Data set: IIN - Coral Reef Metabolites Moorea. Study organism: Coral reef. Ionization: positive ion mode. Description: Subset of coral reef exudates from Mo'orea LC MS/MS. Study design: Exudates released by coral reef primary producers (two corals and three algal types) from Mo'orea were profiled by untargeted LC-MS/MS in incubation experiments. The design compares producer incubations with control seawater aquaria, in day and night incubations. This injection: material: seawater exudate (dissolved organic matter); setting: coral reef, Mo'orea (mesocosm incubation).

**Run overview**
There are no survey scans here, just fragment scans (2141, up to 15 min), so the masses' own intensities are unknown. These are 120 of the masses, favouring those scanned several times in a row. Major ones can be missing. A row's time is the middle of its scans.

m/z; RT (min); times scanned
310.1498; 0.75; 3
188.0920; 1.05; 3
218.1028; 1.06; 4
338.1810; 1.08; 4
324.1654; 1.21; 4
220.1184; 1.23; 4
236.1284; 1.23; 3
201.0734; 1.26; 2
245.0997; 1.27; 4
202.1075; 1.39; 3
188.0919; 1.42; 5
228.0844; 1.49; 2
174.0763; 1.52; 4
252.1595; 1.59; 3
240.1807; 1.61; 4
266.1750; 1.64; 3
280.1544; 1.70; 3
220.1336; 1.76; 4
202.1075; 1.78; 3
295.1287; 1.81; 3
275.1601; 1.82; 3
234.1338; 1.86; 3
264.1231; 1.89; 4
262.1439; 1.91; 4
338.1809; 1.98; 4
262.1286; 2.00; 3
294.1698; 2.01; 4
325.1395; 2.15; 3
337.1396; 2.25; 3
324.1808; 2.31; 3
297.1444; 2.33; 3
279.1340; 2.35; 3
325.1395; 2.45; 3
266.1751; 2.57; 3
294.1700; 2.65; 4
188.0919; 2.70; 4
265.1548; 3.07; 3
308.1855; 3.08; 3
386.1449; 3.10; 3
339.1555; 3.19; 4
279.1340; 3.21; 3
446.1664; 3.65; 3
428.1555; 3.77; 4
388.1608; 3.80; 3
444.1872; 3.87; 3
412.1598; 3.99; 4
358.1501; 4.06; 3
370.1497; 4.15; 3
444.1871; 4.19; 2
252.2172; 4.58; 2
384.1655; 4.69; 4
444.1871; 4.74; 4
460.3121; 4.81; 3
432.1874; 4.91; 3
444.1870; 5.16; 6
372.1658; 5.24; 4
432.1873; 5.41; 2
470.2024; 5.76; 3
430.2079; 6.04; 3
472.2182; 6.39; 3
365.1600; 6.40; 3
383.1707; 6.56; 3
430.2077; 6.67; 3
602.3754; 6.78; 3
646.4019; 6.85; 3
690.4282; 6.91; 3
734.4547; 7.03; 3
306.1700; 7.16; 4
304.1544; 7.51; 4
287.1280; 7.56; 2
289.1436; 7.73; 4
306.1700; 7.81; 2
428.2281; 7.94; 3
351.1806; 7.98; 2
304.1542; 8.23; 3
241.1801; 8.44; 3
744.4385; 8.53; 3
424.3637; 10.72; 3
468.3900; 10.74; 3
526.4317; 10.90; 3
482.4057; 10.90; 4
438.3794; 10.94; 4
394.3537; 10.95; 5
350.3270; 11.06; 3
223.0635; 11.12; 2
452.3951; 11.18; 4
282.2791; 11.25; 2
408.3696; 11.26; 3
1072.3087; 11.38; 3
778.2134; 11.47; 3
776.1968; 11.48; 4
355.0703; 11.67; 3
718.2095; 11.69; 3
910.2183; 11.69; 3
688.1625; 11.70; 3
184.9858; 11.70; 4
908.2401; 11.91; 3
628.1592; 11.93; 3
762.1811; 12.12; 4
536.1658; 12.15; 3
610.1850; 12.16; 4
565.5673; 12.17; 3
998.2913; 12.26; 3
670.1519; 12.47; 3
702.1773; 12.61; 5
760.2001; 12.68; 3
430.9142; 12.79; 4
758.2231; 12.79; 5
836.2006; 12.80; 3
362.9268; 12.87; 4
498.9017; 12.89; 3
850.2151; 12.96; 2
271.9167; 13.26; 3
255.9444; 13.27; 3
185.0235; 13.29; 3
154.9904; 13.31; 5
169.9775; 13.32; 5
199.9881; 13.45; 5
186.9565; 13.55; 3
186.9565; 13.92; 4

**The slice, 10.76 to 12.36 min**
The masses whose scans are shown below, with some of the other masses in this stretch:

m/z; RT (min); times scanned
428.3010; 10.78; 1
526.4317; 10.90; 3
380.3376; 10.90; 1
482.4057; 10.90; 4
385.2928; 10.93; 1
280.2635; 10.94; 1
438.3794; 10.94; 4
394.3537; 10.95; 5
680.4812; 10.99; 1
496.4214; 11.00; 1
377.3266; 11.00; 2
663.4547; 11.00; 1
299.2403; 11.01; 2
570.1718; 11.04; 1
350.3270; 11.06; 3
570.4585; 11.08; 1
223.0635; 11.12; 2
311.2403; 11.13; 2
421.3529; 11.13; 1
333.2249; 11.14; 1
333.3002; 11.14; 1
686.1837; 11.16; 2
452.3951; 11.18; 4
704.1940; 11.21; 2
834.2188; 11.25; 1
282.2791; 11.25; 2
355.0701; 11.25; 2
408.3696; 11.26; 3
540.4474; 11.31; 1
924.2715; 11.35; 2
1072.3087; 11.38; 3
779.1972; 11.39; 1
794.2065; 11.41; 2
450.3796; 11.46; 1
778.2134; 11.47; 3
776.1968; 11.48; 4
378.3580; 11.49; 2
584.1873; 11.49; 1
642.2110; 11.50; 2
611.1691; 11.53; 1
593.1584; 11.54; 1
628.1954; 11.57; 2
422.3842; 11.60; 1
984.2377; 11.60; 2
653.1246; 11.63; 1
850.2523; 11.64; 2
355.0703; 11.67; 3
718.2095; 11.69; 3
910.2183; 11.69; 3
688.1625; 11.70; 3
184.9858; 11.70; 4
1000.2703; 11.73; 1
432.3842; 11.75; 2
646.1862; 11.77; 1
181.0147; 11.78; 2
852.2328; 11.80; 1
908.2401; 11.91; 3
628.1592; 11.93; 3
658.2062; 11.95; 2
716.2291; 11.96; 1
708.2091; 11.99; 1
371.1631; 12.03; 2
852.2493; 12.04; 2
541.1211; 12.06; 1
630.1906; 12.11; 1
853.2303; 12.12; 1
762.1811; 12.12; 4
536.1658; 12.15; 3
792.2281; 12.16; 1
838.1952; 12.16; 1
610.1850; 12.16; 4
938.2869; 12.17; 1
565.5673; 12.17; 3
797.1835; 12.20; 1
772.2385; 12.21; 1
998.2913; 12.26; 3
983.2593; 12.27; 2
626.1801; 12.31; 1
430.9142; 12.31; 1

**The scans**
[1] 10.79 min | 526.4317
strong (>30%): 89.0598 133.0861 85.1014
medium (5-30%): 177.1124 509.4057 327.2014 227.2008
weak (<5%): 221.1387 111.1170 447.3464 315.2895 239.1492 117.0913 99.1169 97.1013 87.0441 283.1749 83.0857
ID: Ion C27H60NO8+, likely [M+NH4]+ of C27H56O8; structure open. Class: Organooxygen compounds.
Peaks: 509.4057: C27H57O8+ loss of NH3; 327.2014: C14H31O8+; 239.1492: C10H23O6+; 227.2008: C14H27O2+; 117.0913: C6H13O2+; 111.1170: C8H15+; 85.1014: C6H13+
Chance of each structure for C27H56O8 [M+NH4]+: CCCCCCCCCCCCCOCCOCCOCCOCCOCCOCCOCCO 19%; CCCCCCCCCCCC(C)OCCOCCOCCOCCOCCOCCOCCO (in silico) 10%; other 71%

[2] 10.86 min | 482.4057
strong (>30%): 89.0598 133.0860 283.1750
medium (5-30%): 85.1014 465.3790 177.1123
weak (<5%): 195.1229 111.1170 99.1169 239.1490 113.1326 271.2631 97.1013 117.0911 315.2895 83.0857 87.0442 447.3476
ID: Ion C25H56NO7+, likely [M+NH4]+ of C25H52O7; structure open. Class: Organooxygen compounds.
Peaks: 465.3790: C25H53O7+ loss of NH3; 283.1750: C12H27O7+; 195.1229: C8H19O5+; 85.1014: C6H13+

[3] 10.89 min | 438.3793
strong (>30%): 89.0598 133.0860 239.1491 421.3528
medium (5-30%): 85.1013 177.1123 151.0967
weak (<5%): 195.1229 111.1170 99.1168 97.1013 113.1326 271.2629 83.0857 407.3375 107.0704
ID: Ion C23H52NO6+, likely [M+NH4]+ of C23H48O6; structure open.
Peaks: 421.3528: C23H49O6+ loss of NH3; 239.1491: C10H23O6+; 195.1229: C8H19O5+; 151.0967: C6H15O4+; 85.1013: C6H13+

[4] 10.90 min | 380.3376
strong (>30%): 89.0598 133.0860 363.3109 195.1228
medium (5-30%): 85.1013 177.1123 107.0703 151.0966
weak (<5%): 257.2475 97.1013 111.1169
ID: [M+NH4]+ of C20H42O5; probably 3,6,9,12-Tetraoxatetracosan-1-ol, CCCCCCCCCCCCOCCOCCOCCOCCO or a near isomer. Class: Organooxygen compounds.
Peaks: 363.3109: C20H43O5+ loss of NH3; 195.1228: C8H19O5+; 151.0966: C6H15O4+; 107.0703: C4H11O3+; 85.1013: C6H13+

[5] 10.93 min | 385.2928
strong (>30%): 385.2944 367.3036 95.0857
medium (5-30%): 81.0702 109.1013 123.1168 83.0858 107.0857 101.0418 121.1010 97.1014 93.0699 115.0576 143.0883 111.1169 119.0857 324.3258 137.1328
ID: Elutes with scan 4, and the two masses fit one molecule, C20H42O5, as [M+NH4]+ there and [M+Na]+ here. That would make the ion C20H42NaO5+.
Peaks: 385.2944: C20H42NaO5+ (precursor); 137.1328: C10H17+; 123.1168: C9H15+; 121.1010: C9H13+; 119.0857: C9H11+; 111.1169: C8H15+; 109.1013: C8H13+; 107.0857: C8H11+; 97.1014: C7H13+; 95.0857: C7H11+; 93.0699: C7H9+; 83.0858: C6H11+; 81.0702: C6H9+

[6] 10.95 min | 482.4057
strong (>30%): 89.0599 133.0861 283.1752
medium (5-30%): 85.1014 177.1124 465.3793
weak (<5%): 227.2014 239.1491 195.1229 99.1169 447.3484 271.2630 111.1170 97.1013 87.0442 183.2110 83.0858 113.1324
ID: Ion C25H56NO7+, likely [M+NH4]+ of C25H52O7; structure open. Class: Organooxygen compounds.
Peaks: 465.3793: C25H53O7+ loss of NH3; 283.1752: C12H27O7+; 227.2014: C14H27O2+; 85.1014: C6H13+

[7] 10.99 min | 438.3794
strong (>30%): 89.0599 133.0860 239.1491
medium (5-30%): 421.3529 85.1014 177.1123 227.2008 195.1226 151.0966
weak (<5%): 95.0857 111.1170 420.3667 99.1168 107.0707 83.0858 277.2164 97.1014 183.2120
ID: Ion C23H52NO6+, likely [M+NH4]+ of C23H48O6; structure open. Class: Organooxygen compounds.
Peaks: 421.3529: C23H49O6+ loss of NH3; 239.1491: C10H23O6+; 227.2008: C14H27O2+; 195.1226: C8H19O5+; 151.0966: C6H15O4+; 85.1014: C6H13+

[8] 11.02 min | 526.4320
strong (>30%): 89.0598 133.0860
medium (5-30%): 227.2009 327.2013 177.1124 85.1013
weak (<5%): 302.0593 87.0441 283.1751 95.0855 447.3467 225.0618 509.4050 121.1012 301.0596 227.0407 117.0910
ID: Ion C27H60NO8+, likely [M+NH4]+ of C27H56O8; structure open.
Peaks: 327.2013: C14H31O8+; 227.2009: C14H27O2+; 87.0441: C4H7O2+; 85.1013: C6H13+
Chance of each structure for C27H56O8 [M+NH4]+: CCCCCCCCCCCCCOCCOCCOCCOCCOCCOCCOCCO 45%; CC(C)CCCCCCCCCCOCCOCCOCCOCCOCCOCCOCCO 6%; other 49%

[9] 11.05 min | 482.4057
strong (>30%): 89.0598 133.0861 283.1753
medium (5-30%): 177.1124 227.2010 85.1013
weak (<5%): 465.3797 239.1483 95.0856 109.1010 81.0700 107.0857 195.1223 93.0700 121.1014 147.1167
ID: Ion C25H56NO7+, likely [M+NH4]+ of C25H52O7; structure open. Class: Organooxygen compounds.
Peaks: 465.3797: C25H53O7+ loss of NH3; 283.1753: C12H27O7+; 239.1483: C10H23O6+; 227.2010: C14H27O2+; 95.0856: C7H11+; 85.1013: C6H13+
Chance of each structure for C25H52O7 [M+NH4]+: CCCCCCCCCCCCCOCCOCCOCCOCCOCCOCCO 28%; CCCCCCCCCCCC(C)OCCOCCOCCOCCOCCOCCO (in silico) 6%; other 66%

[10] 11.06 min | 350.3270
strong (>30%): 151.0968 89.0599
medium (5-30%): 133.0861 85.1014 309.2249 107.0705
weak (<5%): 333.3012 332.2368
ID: Ion C19H44NO4+, likely [M+NH4]+ of C19H40O4; structure open.
Peaks: 333.3012: C19H41O4+ loss of NH3; 151.0968: C6H15O4+; 107.0705: C4H11O3+; 85.1014: C6H13+
Chance of each structure for C19H40O4 [M+NH4]+: 2-[2-(2-tridecoxyethoxy)ethoxy]ethanol, CCCCCCCCCCCCCOCCOCCOCCO 50%; 2-[2-(2-tridecan-2-yloxyethoxy)ethoxy]ethanol, CCCCCCCCCCCC(C)OCCOCCOCCO 9%; other 41%

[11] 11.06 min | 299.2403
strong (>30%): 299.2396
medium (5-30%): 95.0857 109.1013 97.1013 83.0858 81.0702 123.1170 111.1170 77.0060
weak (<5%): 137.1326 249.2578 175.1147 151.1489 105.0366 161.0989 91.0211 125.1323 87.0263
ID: Ion C18H35OS+, likely [M+H]+ of C18H34OS; structure open.
Peaks: 299.2396: C18H35OS+ (precursor); 249.2578: C18H33+ loss of H2OS; 175.1147: C9H19OS+; 161.0989: C8H17OS+; 151.1489: C11H19+; 137.1326: C10H17+; 125.1323: C9H17+; 123.1170: C9H15+; 111.1170: C8H15+; 109.1013: C8H13+; 105.0366: C4H9OS+; 97.1013: C7H13+; 95.0857: C7H11+; 91.0211: C3H7OS+; 87.0263: C4H7S+; 83.0858: C6H11+; 81.0702: C6H9+; 77.0060: C2H5OS+

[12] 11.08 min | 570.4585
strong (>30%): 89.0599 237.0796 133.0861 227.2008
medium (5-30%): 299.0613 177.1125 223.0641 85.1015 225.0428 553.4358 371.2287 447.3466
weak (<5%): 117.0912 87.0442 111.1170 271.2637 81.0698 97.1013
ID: Ion C29H64NO9+, likely [M+NH4]+ of C29H60O9; structure open.
Peaks: 371.2287: C16H35O9+; 271.2637: C17H35O2+; 227.2008: C14H27O2+; 177.1125: C8H17O4+; 133.0861: C6H13O3+; 117.0912: C6H13O2+; 111.1170: C8H15+; 89.0599: C4H9O2+; 87.0442: C4H7O2+; 85.1015: C6H13+
Chance of each structure for C29H60O9 [M+NH4]+: CCCCCCCCCCCCCOCCOCCOCCOCCOCCOCCOCCOCCO 25%; CC(C)CCCCCCCCCCOCCOCCOCCOCCOCCOCCOCCOCCO 3%; other 72%

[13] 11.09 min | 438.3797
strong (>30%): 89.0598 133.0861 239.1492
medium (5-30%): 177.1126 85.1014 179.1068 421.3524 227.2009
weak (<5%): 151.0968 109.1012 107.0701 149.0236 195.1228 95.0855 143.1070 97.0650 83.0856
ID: Ion C23H52NO6+, likely [M+NH4]+ of C23H48O6; structure open. Class: Organooxygen compounds.
Peaks: 421.3524: C23H49O6+ loss of NH3; 239.1492: C10H23O6+; 227.2009: C14H27O2+; 179.1068: C11H15O2+; 151.0968: C6H15O4+; 85.1014: C6H13+

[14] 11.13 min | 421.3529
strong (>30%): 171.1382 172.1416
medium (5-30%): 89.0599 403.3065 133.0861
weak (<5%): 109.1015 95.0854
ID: Ion C23H49O6+, likely [M+H]+ of C23H48O6; structure open.
Peaks: 171.1382: C10H19O2+; 109.1015: C8H13+
Chance of each structure for C23H48O6 [M+H]+: 2-[2-[2-[2-(2-tridecoxyethoxy)ethoxy]ethoxy]ethoxy]ethanol, CCCCCCCCCCCCCOCCOCCOCCOCCOCCO 26%; other 74%

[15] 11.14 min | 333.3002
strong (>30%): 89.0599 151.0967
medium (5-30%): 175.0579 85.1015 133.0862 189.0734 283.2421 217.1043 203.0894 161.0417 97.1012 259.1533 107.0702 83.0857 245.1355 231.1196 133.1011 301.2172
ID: Appears at about the same time as scan 10, and the two masses fit one molecule, C19H40O4, as [M+NH4]+ there and [M+H]+ here. [M+H]+ of C19H40O4; a weak lead is 2-[2-(2-tridecoxyethoxy)ethoxy]ethanol, CCCCCCCCCCCCCOCCOCCOCCO or something close to it. Class: Organooxygen compounds.
Peaks: 151.0967: C6H15O4+; 133.1011: C10H13+; 107.0702: C4H11O3+; 97.1012: C7H13+; 85.1015: C6H13+; 83.0857: C6H11+
Chance of each structure for C19H40O4 [M+H]+: 2-[2-(2-tridecoxyethoxy)ethoxy]ethanol, CCCCCCCCCCCCCOCCOCCOCCO 17%; other 83%

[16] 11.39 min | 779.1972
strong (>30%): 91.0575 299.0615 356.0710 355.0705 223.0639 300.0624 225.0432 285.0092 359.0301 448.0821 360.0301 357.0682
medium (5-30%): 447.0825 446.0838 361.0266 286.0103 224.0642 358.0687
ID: Unassigned.

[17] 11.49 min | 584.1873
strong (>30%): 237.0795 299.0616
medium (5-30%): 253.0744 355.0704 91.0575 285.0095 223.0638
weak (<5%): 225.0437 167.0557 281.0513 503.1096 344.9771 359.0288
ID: Reads as siloxane background ion.

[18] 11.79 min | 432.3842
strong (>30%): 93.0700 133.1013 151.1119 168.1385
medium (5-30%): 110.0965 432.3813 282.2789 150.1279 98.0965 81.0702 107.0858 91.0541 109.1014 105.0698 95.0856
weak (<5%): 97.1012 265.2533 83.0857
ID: Ion C28H50NO2+, likely [M+H]+ of C28H49NO2; structure open.
Peaks: 432.3813: C28H50NO2+ (precursor); 282.2789: C18H36NO+; 168.1385: C10H18NO+; 151.1119: C10H15O+; 150.1279: C10H16N+; 133.1013: C10H13+; 110.0965: C7H12N+; 109.1014: C8H13+; 107.0858: C8H11+; 105.0698: C8H9+; 98.0965: C6H12N+; 95.0856: C7H11+; 93.0700: C7H9+; 91.0541: C7H7+; 81.0702: C6H9+

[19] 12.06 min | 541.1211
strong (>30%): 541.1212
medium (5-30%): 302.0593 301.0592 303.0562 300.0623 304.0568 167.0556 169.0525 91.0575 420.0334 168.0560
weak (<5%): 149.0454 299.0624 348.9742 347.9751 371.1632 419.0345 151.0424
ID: By mass alone: 168.0560 C10H6N3+.

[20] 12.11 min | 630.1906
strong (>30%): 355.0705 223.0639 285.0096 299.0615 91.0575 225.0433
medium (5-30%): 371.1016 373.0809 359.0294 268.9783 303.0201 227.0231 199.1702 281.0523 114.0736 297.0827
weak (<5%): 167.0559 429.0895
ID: Reads as siloxane background ion.

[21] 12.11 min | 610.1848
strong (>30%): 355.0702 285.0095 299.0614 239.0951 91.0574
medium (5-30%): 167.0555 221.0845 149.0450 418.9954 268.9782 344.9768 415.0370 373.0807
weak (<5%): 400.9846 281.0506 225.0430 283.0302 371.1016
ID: Reads as siloxane background ion.

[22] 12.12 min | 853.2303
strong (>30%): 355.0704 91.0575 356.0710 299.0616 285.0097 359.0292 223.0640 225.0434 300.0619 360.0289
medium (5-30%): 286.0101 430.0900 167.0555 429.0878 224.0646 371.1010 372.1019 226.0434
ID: Reads as siloxane background ion.

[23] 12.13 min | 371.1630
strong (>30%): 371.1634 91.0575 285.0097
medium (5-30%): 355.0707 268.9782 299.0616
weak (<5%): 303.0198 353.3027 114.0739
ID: Reads as siloxane background ion.

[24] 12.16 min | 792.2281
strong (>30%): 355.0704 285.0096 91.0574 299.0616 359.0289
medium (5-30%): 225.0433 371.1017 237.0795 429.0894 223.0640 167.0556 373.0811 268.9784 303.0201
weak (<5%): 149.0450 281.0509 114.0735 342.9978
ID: Reads as siloxane background ion.

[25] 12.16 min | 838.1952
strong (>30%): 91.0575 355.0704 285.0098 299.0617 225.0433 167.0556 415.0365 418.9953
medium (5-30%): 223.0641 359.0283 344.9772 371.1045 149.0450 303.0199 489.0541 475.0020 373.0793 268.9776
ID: Reads as siloxane background ion.

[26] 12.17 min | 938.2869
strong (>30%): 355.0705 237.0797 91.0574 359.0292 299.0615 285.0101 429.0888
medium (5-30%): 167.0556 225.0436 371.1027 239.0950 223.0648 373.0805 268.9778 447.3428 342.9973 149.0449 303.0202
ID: Reads as siloxane background ion.

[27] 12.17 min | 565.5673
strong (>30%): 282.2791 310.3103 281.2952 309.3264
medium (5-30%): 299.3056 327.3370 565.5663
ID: [M+H]+ of C36H72N2O2; probably N-[2-(hexadecanoylamino)ethyl]octadecanamide, CCCCCCCCCCCCCCCCCC(=O)NCCNC(=O)CCCCCCCCCCCCCCC or a near isomer.
Peaks: 565.5663: C36H73N2O2+ (precursor); 327.3370: C20H43N2O+; 310.3103: C20H40NO+; 309.3264: C20H41N2+; 299.3056: C18H39N2O+; 282.2791: C18H36NO+; 281.2952: C18H37N2+

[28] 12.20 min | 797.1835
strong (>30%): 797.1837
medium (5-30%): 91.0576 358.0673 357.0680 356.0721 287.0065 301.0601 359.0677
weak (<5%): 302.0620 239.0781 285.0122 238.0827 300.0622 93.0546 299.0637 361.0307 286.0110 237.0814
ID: By mass alone: 93.0546 C3H9O3+.

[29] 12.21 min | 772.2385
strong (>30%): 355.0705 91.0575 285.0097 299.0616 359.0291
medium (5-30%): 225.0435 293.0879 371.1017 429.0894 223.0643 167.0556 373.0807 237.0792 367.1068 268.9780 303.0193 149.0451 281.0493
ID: Reads as siloxane background ion.

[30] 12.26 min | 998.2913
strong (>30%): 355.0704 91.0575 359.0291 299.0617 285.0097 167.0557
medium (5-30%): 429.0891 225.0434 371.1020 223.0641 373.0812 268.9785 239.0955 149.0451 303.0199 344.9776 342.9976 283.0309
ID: Reads as siloxane background ion.

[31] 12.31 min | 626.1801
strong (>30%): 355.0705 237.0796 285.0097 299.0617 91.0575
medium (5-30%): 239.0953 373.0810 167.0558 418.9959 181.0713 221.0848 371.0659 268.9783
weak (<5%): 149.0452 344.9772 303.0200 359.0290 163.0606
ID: Reads as siloxane background ion.

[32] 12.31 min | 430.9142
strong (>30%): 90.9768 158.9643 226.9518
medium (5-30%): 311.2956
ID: Reads as salt cluster ion.

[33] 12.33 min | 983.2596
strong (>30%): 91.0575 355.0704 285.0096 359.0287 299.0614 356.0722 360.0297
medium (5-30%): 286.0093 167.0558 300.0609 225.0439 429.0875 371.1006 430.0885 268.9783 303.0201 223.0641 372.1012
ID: Reads as siloxane background ion.

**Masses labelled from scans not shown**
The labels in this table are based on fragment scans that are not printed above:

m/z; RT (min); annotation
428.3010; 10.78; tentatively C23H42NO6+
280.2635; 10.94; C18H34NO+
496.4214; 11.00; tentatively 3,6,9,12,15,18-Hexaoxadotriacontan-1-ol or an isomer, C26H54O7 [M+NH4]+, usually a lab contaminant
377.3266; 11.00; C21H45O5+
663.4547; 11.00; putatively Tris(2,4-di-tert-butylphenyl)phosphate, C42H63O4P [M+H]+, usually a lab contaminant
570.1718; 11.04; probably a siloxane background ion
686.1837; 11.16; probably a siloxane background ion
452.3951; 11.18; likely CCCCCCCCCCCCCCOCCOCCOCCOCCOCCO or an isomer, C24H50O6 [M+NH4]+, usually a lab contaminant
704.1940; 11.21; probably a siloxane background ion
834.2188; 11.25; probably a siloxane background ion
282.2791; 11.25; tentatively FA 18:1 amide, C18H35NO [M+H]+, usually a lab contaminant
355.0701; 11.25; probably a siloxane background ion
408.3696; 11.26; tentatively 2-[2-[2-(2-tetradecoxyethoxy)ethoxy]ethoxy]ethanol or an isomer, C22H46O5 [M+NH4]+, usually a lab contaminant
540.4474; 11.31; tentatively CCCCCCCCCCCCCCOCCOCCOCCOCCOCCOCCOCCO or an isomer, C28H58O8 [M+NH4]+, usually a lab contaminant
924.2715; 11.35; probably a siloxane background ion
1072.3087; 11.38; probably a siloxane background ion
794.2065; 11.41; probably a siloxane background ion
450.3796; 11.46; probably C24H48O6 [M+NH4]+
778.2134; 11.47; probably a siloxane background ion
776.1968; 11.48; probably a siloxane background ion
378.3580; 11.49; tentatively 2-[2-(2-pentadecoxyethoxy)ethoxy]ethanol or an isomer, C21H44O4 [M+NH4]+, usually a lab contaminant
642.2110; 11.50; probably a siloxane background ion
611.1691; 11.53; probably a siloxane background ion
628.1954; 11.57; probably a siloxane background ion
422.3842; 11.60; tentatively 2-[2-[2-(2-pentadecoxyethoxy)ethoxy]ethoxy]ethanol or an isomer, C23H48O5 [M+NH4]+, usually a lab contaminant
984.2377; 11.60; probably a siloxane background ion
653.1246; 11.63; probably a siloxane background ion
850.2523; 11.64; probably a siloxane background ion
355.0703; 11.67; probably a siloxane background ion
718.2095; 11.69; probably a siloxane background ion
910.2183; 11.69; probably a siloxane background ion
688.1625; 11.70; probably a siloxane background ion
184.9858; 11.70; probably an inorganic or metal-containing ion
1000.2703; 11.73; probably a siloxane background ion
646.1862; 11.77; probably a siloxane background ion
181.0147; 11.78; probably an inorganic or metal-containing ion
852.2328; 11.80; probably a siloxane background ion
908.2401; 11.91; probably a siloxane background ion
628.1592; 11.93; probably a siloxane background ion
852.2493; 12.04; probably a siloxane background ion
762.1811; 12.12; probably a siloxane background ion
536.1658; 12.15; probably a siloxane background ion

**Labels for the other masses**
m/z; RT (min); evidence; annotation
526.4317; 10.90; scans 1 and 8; probably C27H56O8 [M+NH4]+, in a PEG-type series, so probably a contaminant
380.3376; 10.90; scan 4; likely 3,6,9,12-Tetraoxatetracosan-1-ol or an isomer, C20H42O5 [M+NH4]+, usually a lab contaminant
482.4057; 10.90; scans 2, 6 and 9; probably C25H52O7 [M+NH4]+, in a PEG-type series, so probably a contaminant
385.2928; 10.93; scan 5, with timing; probably [M+Na]+ of the molecule that gives 380.3376 (likely 3,6,9,12-Tetraoxatetracosan-1-ol or an isomer), usually a lab contaminant
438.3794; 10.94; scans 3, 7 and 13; probably C23H48O6 [M+NH4]+, in a PEG-type series, so probably a contaminant
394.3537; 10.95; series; probably a PEG-type polymer or detergent, one of a series with steps of C2H4O
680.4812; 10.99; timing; probably [M+NH4]+ of the molecule that gives 663.4547 (putatively Tris(2,4-di-tert-butylphenyl)phosphate), usually a lab contaminant
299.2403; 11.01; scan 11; probably C18H34OS [M+H]+
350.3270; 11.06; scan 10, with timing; probably [M+NH4]+ of the molecule that gives 333.3002 (tentatively 2-[2-(2-tridecoxyethoxy)ethoxy]ethanol or an isomer), usually a lab contaminant
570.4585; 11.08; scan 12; probably C29H60O9 [M+NH4]+, in a PEG-type series, so probably a contaminant
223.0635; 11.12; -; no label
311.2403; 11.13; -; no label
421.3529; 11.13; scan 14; probably C23H48O6 [M+H]+
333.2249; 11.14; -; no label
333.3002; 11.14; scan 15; tentatively 2-[2-(2-tridecoxyethoxy)ethoxy]ethanol or an isomer, C19H40O4 [M+H]+, usually a lab contaminant
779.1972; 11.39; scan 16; no label
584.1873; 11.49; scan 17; probably a siloxane background ion
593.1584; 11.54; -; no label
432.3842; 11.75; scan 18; probably C28H49NO2 [M+H]+
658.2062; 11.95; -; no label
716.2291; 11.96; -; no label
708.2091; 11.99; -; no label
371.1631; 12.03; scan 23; probably a siloxane background ion
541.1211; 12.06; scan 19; no label
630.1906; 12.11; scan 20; probably a siloxane background ion
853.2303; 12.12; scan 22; probably a siloxane background ion
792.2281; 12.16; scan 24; probably a siloxane background ion
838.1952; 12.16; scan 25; probably a siloxane background ion
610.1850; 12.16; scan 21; probably a siloxane background ion
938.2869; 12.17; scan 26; probably a siloxane background ion
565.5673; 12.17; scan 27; likely N-[2-(hexadecanoylamino)ethyl]octadecanamide or an isomer, C36H72N2O2 [M+H]+, usually a lab contaminant
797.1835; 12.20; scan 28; no label
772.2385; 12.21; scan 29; probably a siloxane background ion
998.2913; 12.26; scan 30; probably a siloxane background ion
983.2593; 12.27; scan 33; probably a siloxane background ion
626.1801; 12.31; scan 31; probably a siloxane background ion
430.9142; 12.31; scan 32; probably a salt cluster ion

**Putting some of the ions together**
- At 10.90 min, 2 masses probably come from one molecule, likely 3,6,9,12-Tetraoxatetracosan-1-ol or an isomer (C20H42O5), usually a lab contaminant: 380.3376 [M+NH4]+ and 385.2928 [M+Na]+.
- At 11.00 min, 2 masses probably come from one molecule, putatively Tris(2,4-di-tert-butylphenyl)phosphate (C42H63O4P), usually a lab contaminant: 663.4547 [M+H]+ and 680.4812 [M+NH4]+.
- At 11.14 min, 2 masses probably come from one molecule, tentatively 2-[2-(2-tridecoxyethoxy)ethoxy]ethanol or an isomer (C19H40O4), usually a lab contaminant: 333.3002 [M+H]+ and 350.3270 [M+NH4]+.